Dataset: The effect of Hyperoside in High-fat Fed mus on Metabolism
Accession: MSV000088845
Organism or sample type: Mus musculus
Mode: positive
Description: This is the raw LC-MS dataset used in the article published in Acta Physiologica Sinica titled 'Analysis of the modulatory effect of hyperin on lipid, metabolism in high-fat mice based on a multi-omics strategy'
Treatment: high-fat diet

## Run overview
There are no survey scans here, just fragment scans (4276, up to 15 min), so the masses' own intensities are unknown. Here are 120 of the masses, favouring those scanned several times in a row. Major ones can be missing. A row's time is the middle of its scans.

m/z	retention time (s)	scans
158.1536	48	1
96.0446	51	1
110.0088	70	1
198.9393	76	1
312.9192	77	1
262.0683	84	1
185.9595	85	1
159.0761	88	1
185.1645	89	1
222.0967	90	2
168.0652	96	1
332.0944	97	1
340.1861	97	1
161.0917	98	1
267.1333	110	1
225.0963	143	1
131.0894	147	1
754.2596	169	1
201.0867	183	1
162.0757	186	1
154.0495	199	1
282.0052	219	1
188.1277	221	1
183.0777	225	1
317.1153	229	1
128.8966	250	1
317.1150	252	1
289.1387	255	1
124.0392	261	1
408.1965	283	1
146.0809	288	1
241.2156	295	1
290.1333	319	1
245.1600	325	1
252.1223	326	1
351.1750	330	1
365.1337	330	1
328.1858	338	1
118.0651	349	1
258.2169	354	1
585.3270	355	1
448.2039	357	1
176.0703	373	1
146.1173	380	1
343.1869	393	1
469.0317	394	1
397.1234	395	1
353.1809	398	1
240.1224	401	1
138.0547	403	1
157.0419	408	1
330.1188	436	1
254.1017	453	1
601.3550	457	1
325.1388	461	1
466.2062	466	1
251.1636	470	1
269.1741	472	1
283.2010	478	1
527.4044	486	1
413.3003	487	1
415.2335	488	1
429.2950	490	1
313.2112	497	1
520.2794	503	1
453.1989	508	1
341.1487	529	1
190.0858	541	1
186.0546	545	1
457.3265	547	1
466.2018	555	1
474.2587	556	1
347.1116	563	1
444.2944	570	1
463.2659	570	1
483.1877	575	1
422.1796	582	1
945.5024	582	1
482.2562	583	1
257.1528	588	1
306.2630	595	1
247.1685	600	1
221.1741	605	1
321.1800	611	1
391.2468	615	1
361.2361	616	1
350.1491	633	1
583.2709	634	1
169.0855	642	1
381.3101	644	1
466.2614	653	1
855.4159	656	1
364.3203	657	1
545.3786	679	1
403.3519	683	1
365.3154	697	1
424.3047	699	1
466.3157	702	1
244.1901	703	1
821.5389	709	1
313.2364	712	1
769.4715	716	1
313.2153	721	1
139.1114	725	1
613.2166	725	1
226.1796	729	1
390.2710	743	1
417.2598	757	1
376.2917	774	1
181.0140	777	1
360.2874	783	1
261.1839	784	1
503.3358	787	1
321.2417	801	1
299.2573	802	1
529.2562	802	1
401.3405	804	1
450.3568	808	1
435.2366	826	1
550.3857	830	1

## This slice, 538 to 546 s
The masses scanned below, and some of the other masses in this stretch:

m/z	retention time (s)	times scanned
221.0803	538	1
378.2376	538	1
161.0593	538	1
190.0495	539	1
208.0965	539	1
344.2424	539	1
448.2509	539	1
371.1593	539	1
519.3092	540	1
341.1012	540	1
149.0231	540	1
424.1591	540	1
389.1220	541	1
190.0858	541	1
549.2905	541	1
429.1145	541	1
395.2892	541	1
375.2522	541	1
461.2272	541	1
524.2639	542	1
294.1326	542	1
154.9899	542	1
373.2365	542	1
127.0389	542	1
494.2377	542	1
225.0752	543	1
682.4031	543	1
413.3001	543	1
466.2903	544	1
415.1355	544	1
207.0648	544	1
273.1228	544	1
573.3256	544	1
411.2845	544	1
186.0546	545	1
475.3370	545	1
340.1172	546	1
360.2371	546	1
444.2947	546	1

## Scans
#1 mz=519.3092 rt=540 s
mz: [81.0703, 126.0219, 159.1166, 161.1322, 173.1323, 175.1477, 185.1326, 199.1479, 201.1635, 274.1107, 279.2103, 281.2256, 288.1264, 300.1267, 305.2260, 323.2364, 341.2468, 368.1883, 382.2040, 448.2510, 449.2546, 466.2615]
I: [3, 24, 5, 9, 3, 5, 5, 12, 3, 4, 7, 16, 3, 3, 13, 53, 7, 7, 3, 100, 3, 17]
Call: Likely CC(CC(=O)NCCS(=O)(=O)O)C1CCC2C3C(O)CC4CC(O)CCC4(C)C3CC(O)C12C or a close isomer (C25H43NO7S, [M+NH4]+). Likely class: Steroids and steroid derivatives.
Structure candidates for C25H43NO7S [M+NH4]+, most likely first: CC(CC(=O)NCCS(=O)(=O)O)C1CCC2C3C(O)CC4CC(O)CCC4(C)C3CC(O)C12C 0.13; other 0.87
Peak assignments: 466.2615: C25H40NO5S+ loss of 2 H2O + NH3; 448.2510: C25H38NO4S+; 341.2468: C23H33O2+; 281.2256: C21H29+; 199.1479: C15H19+; 185.1326: C14H17+; 175.1477: C13H19+; 161.1322: C12H17+; 159.1166: C12H15+; 126.0219: C2H8NO3S+

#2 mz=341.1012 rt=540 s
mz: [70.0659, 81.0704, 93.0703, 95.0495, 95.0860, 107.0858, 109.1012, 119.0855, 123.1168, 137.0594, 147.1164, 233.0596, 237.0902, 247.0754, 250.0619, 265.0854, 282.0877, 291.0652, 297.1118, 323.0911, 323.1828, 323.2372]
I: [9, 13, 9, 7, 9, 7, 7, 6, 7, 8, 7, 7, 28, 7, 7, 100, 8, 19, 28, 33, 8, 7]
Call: Ion C19H17O6+, likely [M+H]+ of C19H16O6; structure open.
Peak assignments: 323.0911: C19H15O5+ loss of H2O; 297.1118: C18H17O4+ loss of CO2; 291.0652: C18H11O4+; 265.0854: C17H13O3+ loss of C2H4O3; 247.0754: C17H11O2+ loss of C2H6O4; 237.0902: C16H13O2+; 233.0596: C16H9O2+; 137.0594: C8H9O2+; 119.0855: C9H11+; 107.0858: C8H11+; 95.0860: C7H11+; 95.0495: C6H7O+; 93.0703: C7H9+; 81.0704: C6H9+

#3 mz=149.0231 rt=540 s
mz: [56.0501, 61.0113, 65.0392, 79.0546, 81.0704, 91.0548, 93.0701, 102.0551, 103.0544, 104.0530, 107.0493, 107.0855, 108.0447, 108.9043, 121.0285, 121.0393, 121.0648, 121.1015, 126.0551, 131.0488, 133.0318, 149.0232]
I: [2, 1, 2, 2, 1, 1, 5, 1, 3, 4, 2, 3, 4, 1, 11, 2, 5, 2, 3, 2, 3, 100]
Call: Composition C8H5O3+; not identified further.

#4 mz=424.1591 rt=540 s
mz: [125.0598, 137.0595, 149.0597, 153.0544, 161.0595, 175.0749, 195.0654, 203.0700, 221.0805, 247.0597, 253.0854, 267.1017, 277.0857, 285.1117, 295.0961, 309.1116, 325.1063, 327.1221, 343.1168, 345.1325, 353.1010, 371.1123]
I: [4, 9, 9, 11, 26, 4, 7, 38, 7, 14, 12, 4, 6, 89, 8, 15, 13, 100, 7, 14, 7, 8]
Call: Ion C20H26NO9+, likely [M+NH4]+ of C20H22O9; structure open.
Peak assignments: 371.1123: C20H19O7+ loss of 2 H2O + NH3; 353.1010: C20H17O6+; 345.1325: C19H21O6+ loss of CH5NO3; 343.1168: C19H19O6+; 327.1221: C19H19O5+; 325.1063: C19H17O5+; 309.1116: C19H17O4+; 295.0961: C18H15O4+; 285.1117: C17H17O4+; 277.0857: C18H13O3+; 247.0597: C13H11O5+; 221.0805: C12H13O4+; 203.0700: C12H11O3+; 195.0654: C10H11O4+; 175.0749: C11H11O2+; 161.0595: C10H9O2+; 153.0544: C8H9O3+; 149.0597: C9H9O2+; 137.0595: C8H9O2+; 125.0598: C7H9O2+

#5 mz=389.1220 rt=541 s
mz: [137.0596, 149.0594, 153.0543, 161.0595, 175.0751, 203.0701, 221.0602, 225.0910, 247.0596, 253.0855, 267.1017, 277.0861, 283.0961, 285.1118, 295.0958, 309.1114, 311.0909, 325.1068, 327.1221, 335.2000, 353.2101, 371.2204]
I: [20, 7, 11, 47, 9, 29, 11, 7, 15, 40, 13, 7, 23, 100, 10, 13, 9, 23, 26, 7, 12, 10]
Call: Comes out with scan 4, and the two masses fit one molecule, C20H22O9, as [M+NH4]+ there and [M+H-H2O]+ here. The ion is then C20H21O8+.
Peak assignments: 327.1221: C19H19O5+ loss of CH2O3; 325.1068: C19H17O5+ loss of CH2O2 + H2O; 311.0909: C18H15O5+ loss of C2H6O3; 309.1114: C19H17O4+ loss of CH4O4; 295.0958: C18H15O4+ loss of C2H6O4; 285.1118: C17H17O4+; 283.0961: C17H15O4+; 277.0861: C18H13O3+; 267.1017: C17H15O3+; 253.0855: C16H13O3+; 247.0596: C13H11O5+; 225.0910: C15H13O2+; 221.0602: C15H9O2+; 203.0701: C12H11O3+; 175.0751: C11H11O2+; 161.0595: C10H9O2+; 153.0543: C8H9O3+; 149.0594: C9H9O2+; 137.0596: C8H9O2+

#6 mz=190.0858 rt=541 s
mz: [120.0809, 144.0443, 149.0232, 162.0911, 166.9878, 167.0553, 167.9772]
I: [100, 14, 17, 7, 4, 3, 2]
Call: Best ion formula, uncertain: C11H12NO2+.
Structure candidates, most likely first: N-acetylphenylalanine, CC(=O)NC(Cc1ccccc1)C(=O)O as [M+H-H2O]+ 0.11; 4-benzyl-2-methyl-4H-1,3-oxazol-5-one, CC1=NC(Cc2ccccc2)C(=O)O1 as [M+H]+ 0.04; other 0.85
Peak assignments: 162.0911: C10H12NO+ loss of CO; 144.0443: C9H6NO+ loss of C2H6O; 120.0809: C8H10N+ loss of C3H2O2

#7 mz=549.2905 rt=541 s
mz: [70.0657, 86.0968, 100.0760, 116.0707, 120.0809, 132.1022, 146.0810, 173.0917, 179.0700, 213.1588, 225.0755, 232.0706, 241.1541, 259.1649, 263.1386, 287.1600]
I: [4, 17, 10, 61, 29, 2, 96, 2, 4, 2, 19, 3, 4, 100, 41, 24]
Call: Composition C27H41N4O8+; not identified further. Likely class: Carboxylic acids and derivatives.
Peak assignments: 287.1600: C13H23N2O5+; 263.1386: C14H19N2O3+; 259.1649: C12H23N2O4+; 225.0755: C11H13O5+; 146.0810: C6H12NO3+; 120.0809: C8H10N+; 116.0707: C5H10NO2+; 100.0760: C5H10NO+; 86.0968: C5H12N+

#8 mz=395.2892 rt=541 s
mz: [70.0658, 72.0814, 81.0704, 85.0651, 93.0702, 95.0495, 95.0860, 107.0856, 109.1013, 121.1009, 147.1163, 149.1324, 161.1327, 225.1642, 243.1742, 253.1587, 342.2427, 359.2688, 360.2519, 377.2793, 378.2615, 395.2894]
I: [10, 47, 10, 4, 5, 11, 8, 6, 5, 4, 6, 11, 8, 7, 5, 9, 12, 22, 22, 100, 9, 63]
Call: Ion C22H39N2O4+, likely [M+H]+ of C22H38N2O4; structure open.
Peak assignments: 395.2894: C22H39N2O4+ (precursor); 377.2793: C22H37N2O3+ loss of H2O; 359.2688: C22H35N2O2+ loss of 2 H2O; 342.2427: C22H32NO2+ loss of 2 H2O + NH3; 161.1327: C12H17+; 149.1324: C11H17+; 147.1163: C11H15+; 121.1009: C9H13+; 109.1013: C8H13+; 107.0856: C8H11+; 95.0860: C7H11+; 95.0495: C6H7O+; 93.0702: C7H9+; 85.0651: C5H9O+; 81.0704: C6H9+; 72.0814: C4H10N+; 70.0658: C4H8N+

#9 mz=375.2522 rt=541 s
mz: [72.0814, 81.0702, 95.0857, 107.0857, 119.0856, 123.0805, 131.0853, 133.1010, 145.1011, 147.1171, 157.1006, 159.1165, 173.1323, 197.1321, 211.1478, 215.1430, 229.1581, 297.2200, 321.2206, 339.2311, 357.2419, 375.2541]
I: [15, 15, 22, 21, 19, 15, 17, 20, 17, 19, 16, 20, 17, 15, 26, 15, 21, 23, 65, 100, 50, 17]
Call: Precursor loses H2O to 357.2419, 2 H2O to 339.2311, 3 H2O to 321.2206. By mass alone: 173.1323 C13H17+, 159.1165 C12H15+, 147.1171 C11H15+, 145.1011 C11H13+, 133.1010 C10H13+, 131.0853 C10H11+, 123.0805 C8H11O+, 119.0856 C9H11+, 107.0857 C8H11+, 95.0857 C7H11+, 81.0702 C6H9+. No formula scored well. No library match.

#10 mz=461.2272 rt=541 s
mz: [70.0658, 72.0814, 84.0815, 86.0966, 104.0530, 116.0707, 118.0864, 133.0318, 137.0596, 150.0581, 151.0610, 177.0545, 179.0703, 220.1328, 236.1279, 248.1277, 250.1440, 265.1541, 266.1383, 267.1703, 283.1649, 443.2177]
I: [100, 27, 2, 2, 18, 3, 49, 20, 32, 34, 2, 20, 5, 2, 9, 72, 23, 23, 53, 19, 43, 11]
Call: Ion C24H33N2O7+, likely [M+H]+ of C24H32N2O7; structure open.
Structure candidates for C24H32N2O7 [M+H]+, most likely first: COc1cc(CCC(=O)NCCCCNC(=O)C(O)Cc2ccc(O)c(OC)c2)ccc1O (in silico) 0.14; COc1cc(CCC(=O)NCCC(O)CNC(=O)CCc2ccc(O)c(OC)c2)ccc1O (in silico) 0.06; other 0.80
Peak assignments: 443.2177: C24H31N2O6+ loss of H2O; 283.1649: C14H23N2O4+; 267.1703: C14H23N2O3+; 266.1383: C14H20NO4+; 265.1541: C14H21N2O3+; 250.1440: C14H20NO3+; 248.1277: C14H18NO3+; 236.1279: C13H18NO3+; 179.0703: C10H11O3+; 177.0545: C10H9O3+; 137.0596: C8H9O2+; 118.0864: C5H12NO2+; 72.0814: C4H10N+; 70.0658: C4H8N+

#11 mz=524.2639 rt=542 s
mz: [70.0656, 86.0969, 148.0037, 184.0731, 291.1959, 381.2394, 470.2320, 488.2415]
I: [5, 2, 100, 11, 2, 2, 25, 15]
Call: Appears at about the same time as scan 1, and together they fit one molecule, C25H43NO7S, as [M+NH4]+ there and [M+Na]+ here. So this ion is probably C25H43NNaO7S+.
Structure candidates for C25H43NO7S [M+Na]+, most likely first: CC(CC(=O)NCCS(=O)(=O)O)C1CCC2C3C(O)C(O)C4CC(O)CCC4(C)C3CCC12C (in silico) 0.10; CC12CCC(O)CC1CC(O)C1C2CC(O)C2(C)C(CCCC(=O)NCCS(=O)(=O)O)CCC12 0.03; other 0.87
Peak assignments: 70.0656: C4H8N+

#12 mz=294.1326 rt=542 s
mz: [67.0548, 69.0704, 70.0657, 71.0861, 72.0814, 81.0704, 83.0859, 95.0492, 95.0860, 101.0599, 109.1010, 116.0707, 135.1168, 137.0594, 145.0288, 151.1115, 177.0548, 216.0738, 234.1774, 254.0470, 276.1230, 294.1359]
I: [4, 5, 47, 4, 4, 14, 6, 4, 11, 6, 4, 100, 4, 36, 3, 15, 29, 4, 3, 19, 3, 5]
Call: Ion C15H20NO5+, likely [M+H]+ of C15H19NO5; structure open. Likely class: Carboxylic acids and derivatives.
Structure candidates for C15H19NO5 [M+H]+, most likely first: COc1cc(CCC(=O)N2CCCC2C(=O)O)ccc1O (in silico) 0.15; COc1ccc(CCC(=O)N2CCCC2C(=O)O)cc1O (in silico) 0.03; other 0.82
Peak assignments: 294.1359: C15H20NO5+ (precursor); 177.0548: C10H9O3+; 151.1115: C10H15O+; 137.0594: C8H9O2+; 135.1168: C10H15+; 116.0707: C5H10NO2+; 109.1010: C8H13+; 101.0599: C5H9O2+; 95.0860: C7H11+; 83.0859: C6H11+; 81.0704: C6H9+; 71.0861: C5H11+; 70.0657: C4H8N+; 69.0704: C5H9+; 67.0548: C5H7+

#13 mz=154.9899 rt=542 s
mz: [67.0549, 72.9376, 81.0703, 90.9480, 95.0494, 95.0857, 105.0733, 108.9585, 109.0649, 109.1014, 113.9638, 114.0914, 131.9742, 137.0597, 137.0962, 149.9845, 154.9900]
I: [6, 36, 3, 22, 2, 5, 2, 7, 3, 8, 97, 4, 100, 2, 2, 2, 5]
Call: Likely inorganic or metal-containing ion.

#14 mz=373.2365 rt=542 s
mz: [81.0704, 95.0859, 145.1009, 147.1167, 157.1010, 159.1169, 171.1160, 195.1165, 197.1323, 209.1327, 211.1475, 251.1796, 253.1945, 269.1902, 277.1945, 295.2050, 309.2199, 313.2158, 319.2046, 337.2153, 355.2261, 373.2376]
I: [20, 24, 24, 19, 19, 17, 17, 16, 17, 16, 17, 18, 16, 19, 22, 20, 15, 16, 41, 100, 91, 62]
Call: Composition C23H33O4+; not identified further.
Peak assignments: 373.2376: C23H33O4+ (precursor); 355.2261: C23H31O3+ loss of H2O; 337.2153: C23H29O2+ loss of 2 H2O; 313.2158: C21H29O2+ loss of C2H4O2; 295.2050: C21H27O+ loss of C2H6O3; 277.1945: C21H25+; 269.1902: C19H25O+; 253.1945: C19H25+; 251.1796: C19H23+; 211.1475: C16H19+; 209.1327: C16H17+; 197.1323: C15H17+; 195.1165: C15H15+; 171.1160: C13H15+; 159.1169: C12H15+; 157.1010: C12H13+; 147.1167: C11H15+; 145.1009: C11H13+; 95.0859: C7H11+; 81.0704: C6H9+

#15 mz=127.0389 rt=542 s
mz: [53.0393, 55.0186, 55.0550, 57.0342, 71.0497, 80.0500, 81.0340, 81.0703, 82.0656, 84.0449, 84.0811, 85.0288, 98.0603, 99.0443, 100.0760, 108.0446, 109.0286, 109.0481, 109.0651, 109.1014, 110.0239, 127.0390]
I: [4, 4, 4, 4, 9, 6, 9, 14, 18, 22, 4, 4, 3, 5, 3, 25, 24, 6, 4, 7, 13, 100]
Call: Precursor loses H2O to 109.0286, CO to 99.0443, C2H2O to 85.0288, CH2O2 to 81.0340. By mass alone: 109.0286 C6H5O2+, 99.0443 C5H7O2+, 85.0288 C4H5O2+. No formula scored well. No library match.

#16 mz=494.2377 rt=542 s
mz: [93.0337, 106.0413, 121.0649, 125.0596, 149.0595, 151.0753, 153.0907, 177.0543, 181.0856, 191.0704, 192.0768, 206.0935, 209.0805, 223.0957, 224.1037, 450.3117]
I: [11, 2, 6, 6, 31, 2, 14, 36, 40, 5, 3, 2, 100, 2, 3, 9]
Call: Ion C25H36NO9+, likely [M+NH4]+ of C25H32O9; structure open.
Structure candidates for C25H32O9 [M+NH4]+, most likely first: COc1cc(C(OC(C)=O)C(C)Oc2c(OC)cc(C=CCO)cc2OC)cc(OC)c1OC 0.12; other 0.88
Peak assignments: 209.0805: C11H13O4+; 191.0704: C11H11O3+; 181.0856: C10H13O3+; 177.0543: C10H9O3+; 153.0907: C9H13O2+; 149.0595: C9H9O2+; 125.0596: C7H9O2+; 121.0649: C8H9O+; 93.0337: C6H5O+

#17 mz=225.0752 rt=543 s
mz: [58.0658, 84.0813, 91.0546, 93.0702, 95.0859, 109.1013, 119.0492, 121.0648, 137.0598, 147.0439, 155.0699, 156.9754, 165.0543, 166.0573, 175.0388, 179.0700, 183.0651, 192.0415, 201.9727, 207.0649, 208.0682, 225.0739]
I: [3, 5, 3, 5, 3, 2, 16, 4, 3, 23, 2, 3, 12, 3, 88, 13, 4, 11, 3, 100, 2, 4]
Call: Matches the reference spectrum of Sinapic acid. Formula C11H12O5, ion [M+H]+, structure COc1cc(C=CC(=O)O)cc(OC)c1O. Compound class: Phenylpropanoids and polyketides / Cinnamic acids and derivatives.
Peak assignments: 225.0739: C11H13O5+ (precursor); 207.0649: C11H11O4+ loss of H2O; 192.0415: C10H8O4+•; 183.0651: C9H11O4+ loss of C2H2O; 179.0700: C10H11O3+ loss of CH2O2; 175.0388: C10H7O3+; 147.0439: C9H7O2+ coumaroyl acylium; 119.0492: C8H7O+; 91.0546: C7H7+ benzyl/tropylium

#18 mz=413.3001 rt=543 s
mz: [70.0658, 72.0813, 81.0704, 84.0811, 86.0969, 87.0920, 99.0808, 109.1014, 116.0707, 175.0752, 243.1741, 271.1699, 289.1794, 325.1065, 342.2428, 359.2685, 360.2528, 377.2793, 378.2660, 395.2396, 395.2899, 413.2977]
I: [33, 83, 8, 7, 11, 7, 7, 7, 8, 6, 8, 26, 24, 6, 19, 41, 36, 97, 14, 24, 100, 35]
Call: Ion C22H41N2O5+, likely [M+H]+ of C22H40N2O5; structure open.
Peak assignments: 413.2977: C22H41N2O5+ (precursor); 395.2899: C22H39N2O4+ loss of H2O; 377.2793: C22H37N2O3+ loss of 2 H2O; 360.2528: C22H34NO3+ loss of 2 H2O + NH3; 359.2685: C22H35N2O2+ loss of 3 H2O; 342.2428: C22H32NO2+; 175.0752: C11H11O2+; 116.0707: C5H10NO2+; 109.1014: C8H13+; 99.0808: C6H11O+; 87.0920: C4H11N2+; 86.0969: C5H12N+; 84.0811: C5H10N+; 81.0704: C6H9+; 72.0813: C4H10N+; 70.0658: C4H8N+

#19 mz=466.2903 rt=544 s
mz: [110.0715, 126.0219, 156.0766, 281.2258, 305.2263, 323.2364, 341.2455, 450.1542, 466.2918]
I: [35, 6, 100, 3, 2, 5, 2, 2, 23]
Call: Best ion formula, uncertain: C24H40N3O6+.
Peak assignments: 466.2918: C24H40N3O6+ (precursor); 323.2364: C23H31O+; 156.0766: C6H10N3O2+; 110.0715: C5H8N3+

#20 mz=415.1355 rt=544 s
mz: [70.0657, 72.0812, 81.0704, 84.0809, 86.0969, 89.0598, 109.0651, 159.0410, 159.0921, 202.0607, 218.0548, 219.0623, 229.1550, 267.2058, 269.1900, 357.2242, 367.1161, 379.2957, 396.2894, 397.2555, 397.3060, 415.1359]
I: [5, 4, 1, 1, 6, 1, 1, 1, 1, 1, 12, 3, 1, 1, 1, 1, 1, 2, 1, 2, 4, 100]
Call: By mass alone: 159.0921 C10H11N2+, 109.0651 C7H9O+, 89.0598 C4H9O2+, 86.0969 C5H12N+, 84.0809 C5H10N+, 81.0704 C6H9+, 72.0812 C4H10N+. Commonly read as 86.0969 (leucine or isoleucine immonium), though other structures fit. No formula scored well. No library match.

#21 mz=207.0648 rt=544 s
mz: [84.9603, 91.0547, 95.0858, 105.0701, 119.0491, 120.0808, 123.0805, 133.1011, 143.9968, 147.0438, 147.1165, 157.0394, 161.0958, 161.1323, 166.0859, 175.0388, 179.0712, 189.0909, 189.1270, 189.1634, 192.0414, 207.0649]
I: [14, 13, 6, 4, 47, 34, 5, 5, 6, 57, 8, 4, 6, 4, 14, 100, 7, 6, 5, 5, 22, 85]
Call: Precursor loses CH4O to 175.0388, C2H4O2 to 147.0438. Formula candidates: C11H11O4+ 0.95. If C11H11O4+: fragment formulas: 179.0712 C10H11O3+, 175.0388 C10H7O3+, 147.0438 C9H7O2+, 123.0805 C8H11O+, 119.0491 C8H7O+, 105.0701 C8H9+, 91.0547 C7H7+. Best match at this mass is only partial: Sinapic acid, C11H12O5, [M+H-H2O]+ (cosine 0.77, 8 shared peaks).

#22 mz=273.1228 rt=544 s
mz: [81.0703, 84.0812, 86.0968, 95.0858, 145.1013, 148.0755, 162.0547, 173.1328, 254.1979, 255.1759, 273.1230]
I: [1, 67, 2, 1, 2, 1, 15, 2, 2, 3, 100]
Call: Best ion formula, uncertain: C15H17N2O3+.
Structure candidates for C15H16N2O3 [M+H]+, most likely first: N-(2-oxochromen-6-yl)piperidine-2-carboxamide, O=C(Nc1ccc2oc(=O)ccc2c1)C1CCCCN1 0.07; 1-oxo-2-[(3S)-2-oxoazepan-3-yl]-3H-isoindole-4-carbaldehyde, O=Cc1cccc2c1CN(C1CCCCNC1=O)C2=O 0.04; 4-methyl-2-[(3S)-2-oxoazepan-3-yl]isoindole-1,3-dione, Cc1cccc2c1C(=O)N(C1CCCCNC1=O)C2=O 0.03; other 0.86
Peak assignments: 273.1230: C15H17N2O3+ (precursor); 162.0547: C9H8NO2+; 84.0812: C5H10N+

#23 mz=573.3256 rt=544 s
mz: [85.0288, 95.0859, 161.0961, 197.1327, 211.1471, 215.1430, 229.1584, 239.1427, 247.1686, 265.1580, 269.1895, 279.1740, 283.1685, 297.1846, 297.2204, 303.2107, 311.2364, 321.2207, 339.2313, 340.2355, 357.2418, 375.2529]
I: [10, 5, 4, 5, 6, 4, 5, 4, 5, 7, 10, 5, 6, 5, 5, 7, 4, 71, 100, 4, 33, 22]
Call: Best ion formula, uncertain: C29H49O11+. Much of the strong signal is not assigned to this ion.

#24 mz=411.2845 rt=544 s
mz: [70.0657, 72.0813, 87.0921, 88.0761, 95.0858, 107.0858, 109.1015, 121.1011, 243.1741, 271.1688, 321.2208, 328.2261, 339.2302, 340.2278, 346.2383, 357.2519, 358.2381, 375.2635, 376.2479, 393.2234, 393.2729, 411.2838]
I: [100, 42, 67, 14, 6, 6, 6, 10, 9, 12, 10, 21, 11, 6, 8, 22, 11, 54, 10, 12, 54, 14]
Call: Ion C22H39N2O5+, likely [M+H]+ of C22H38N2O5; structure open.
Peak assignments: 411.2838: C22H39N2O5+ (precursor); 376.2479: C22H34NO4+ loss of H2O + NH3; 375.2635: C22H35N2O3+ loss of 2 H2O; 358.2381: C22H32NO3+ loss of 2 H2O + NH3; 346.2383: C21H32NO3+; 340.2278: C22H30NO2+; 328.2261: C21H30NO2+; 121.1011: C9H13+; 109.1015: C8H13+; 107.0858: C8H11+; 95.0858: C7H11+; 88.0761: C4H10NO+; 87.0921: C4H11N2+; 72.0813: C4H10N+; 70.0657: C4H8N+

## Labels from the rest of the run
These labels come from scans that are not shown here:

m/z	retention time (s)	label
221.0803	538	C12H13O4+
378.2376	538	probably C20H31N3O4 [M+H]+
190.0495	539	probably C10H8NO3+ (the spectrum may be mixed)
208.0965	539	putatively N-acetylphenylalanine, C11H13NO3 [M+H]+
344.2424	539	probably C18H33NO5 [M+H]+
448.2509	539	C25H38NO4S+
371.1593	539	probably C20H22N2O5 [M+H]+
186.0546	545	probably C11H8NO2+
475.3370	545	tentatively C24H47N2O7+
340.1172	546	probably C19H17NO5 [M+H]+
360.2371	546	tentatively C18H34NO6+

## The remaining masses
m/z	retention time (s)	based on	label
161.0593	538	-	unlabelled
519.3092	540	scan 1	likely CC(CC(=O)NCCS(=O)(=O)O)C1CCC2C3C(O)CC4CC(O)CCC4(C)C3CC(O)C12C or an isomer, C25H43NO7S [M+NH4]+
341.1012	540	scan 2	probably C19H16O6 [M+H]+
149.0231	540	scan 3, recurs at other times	probably C8H5O3+ (perhaps background, or a peak's tail)
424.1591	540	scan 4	probably C20H22O9 [M+NH4]+
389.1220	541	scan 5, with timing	probably [M+H-H2O]+ of the molecule that gives 424.1591 (C20H22O9)
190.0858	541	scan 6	tentatively C11H12NO2+
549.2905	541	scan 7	C27H41N4O8+
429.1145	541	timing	probably [M+Na]+ of the molecule that gives 424.1591 (C20H22O9)
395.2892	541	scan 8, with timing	probably [M+H-H2O]+ of the molecule that gives 413.3001 (C22H40N2O5)
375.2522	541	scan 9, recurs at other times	unlabelled (perhaps background, or a peak's tail)
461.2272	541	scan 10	probably C24H32N2O7 [M+H]+
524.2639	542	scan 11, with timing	probably [M+Na]+ of the molecule that gives 519.3092 (C25H43NO7S)
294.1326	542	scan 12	probably C15H19NO5 [M+H]+
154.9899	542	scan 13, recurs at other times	probably an inorganic or metal-containing ion (perhaps background, or a peak's tail)
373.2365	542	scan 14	C23H33O4+
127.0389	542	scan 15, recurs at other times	unlabelled (perhaps background, or a peak's tail)
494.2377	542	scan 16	probably C25H32O9 [M+NH4]+
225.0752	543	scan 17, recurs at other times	putatively Sinapic acid, C11H12O5 [M+H]+ (perhaps background, or a peak's tail)
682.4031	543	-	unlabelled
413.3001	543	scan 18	probably C22H40N2O5 [M+H]+
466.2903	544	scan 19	tentatively C24H40N3O6+
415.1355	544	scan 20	unlabelled
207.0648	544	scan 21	unlabelled
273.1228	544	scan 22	tentatively C15H17N2O3+
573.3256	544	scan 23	tentatively C29H49O11+ (the spectrum may be mixed)
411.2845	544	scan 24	probably C22H38N2O5 [M+H]+
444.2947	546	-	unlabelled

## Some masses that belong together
- At 540 s, 2 masses probably come from one molecule, likely CC(CC(=O)NCCS(=O)(=O)O)C1CCC2C3C(O)CC4CC(O)CCC4(C)C3CC(O)C12C or an isomer (C25H43NO7S): 519.3092 [M+NH4]+ and 524.2639 [M+Na]+.
- At 540 s, 3 masses probably come from one molecule, C20H22O9: 424.1591 [M+NH4]+, 429.1145 [M+Na]+ and 389.1220 [M+H-H2O]+.
- At 543 s, 2 masses probably come from one molecule, C22H40N2O5: 413.3001 [M+H]+ and 395.2892 [M+H-H2O]+.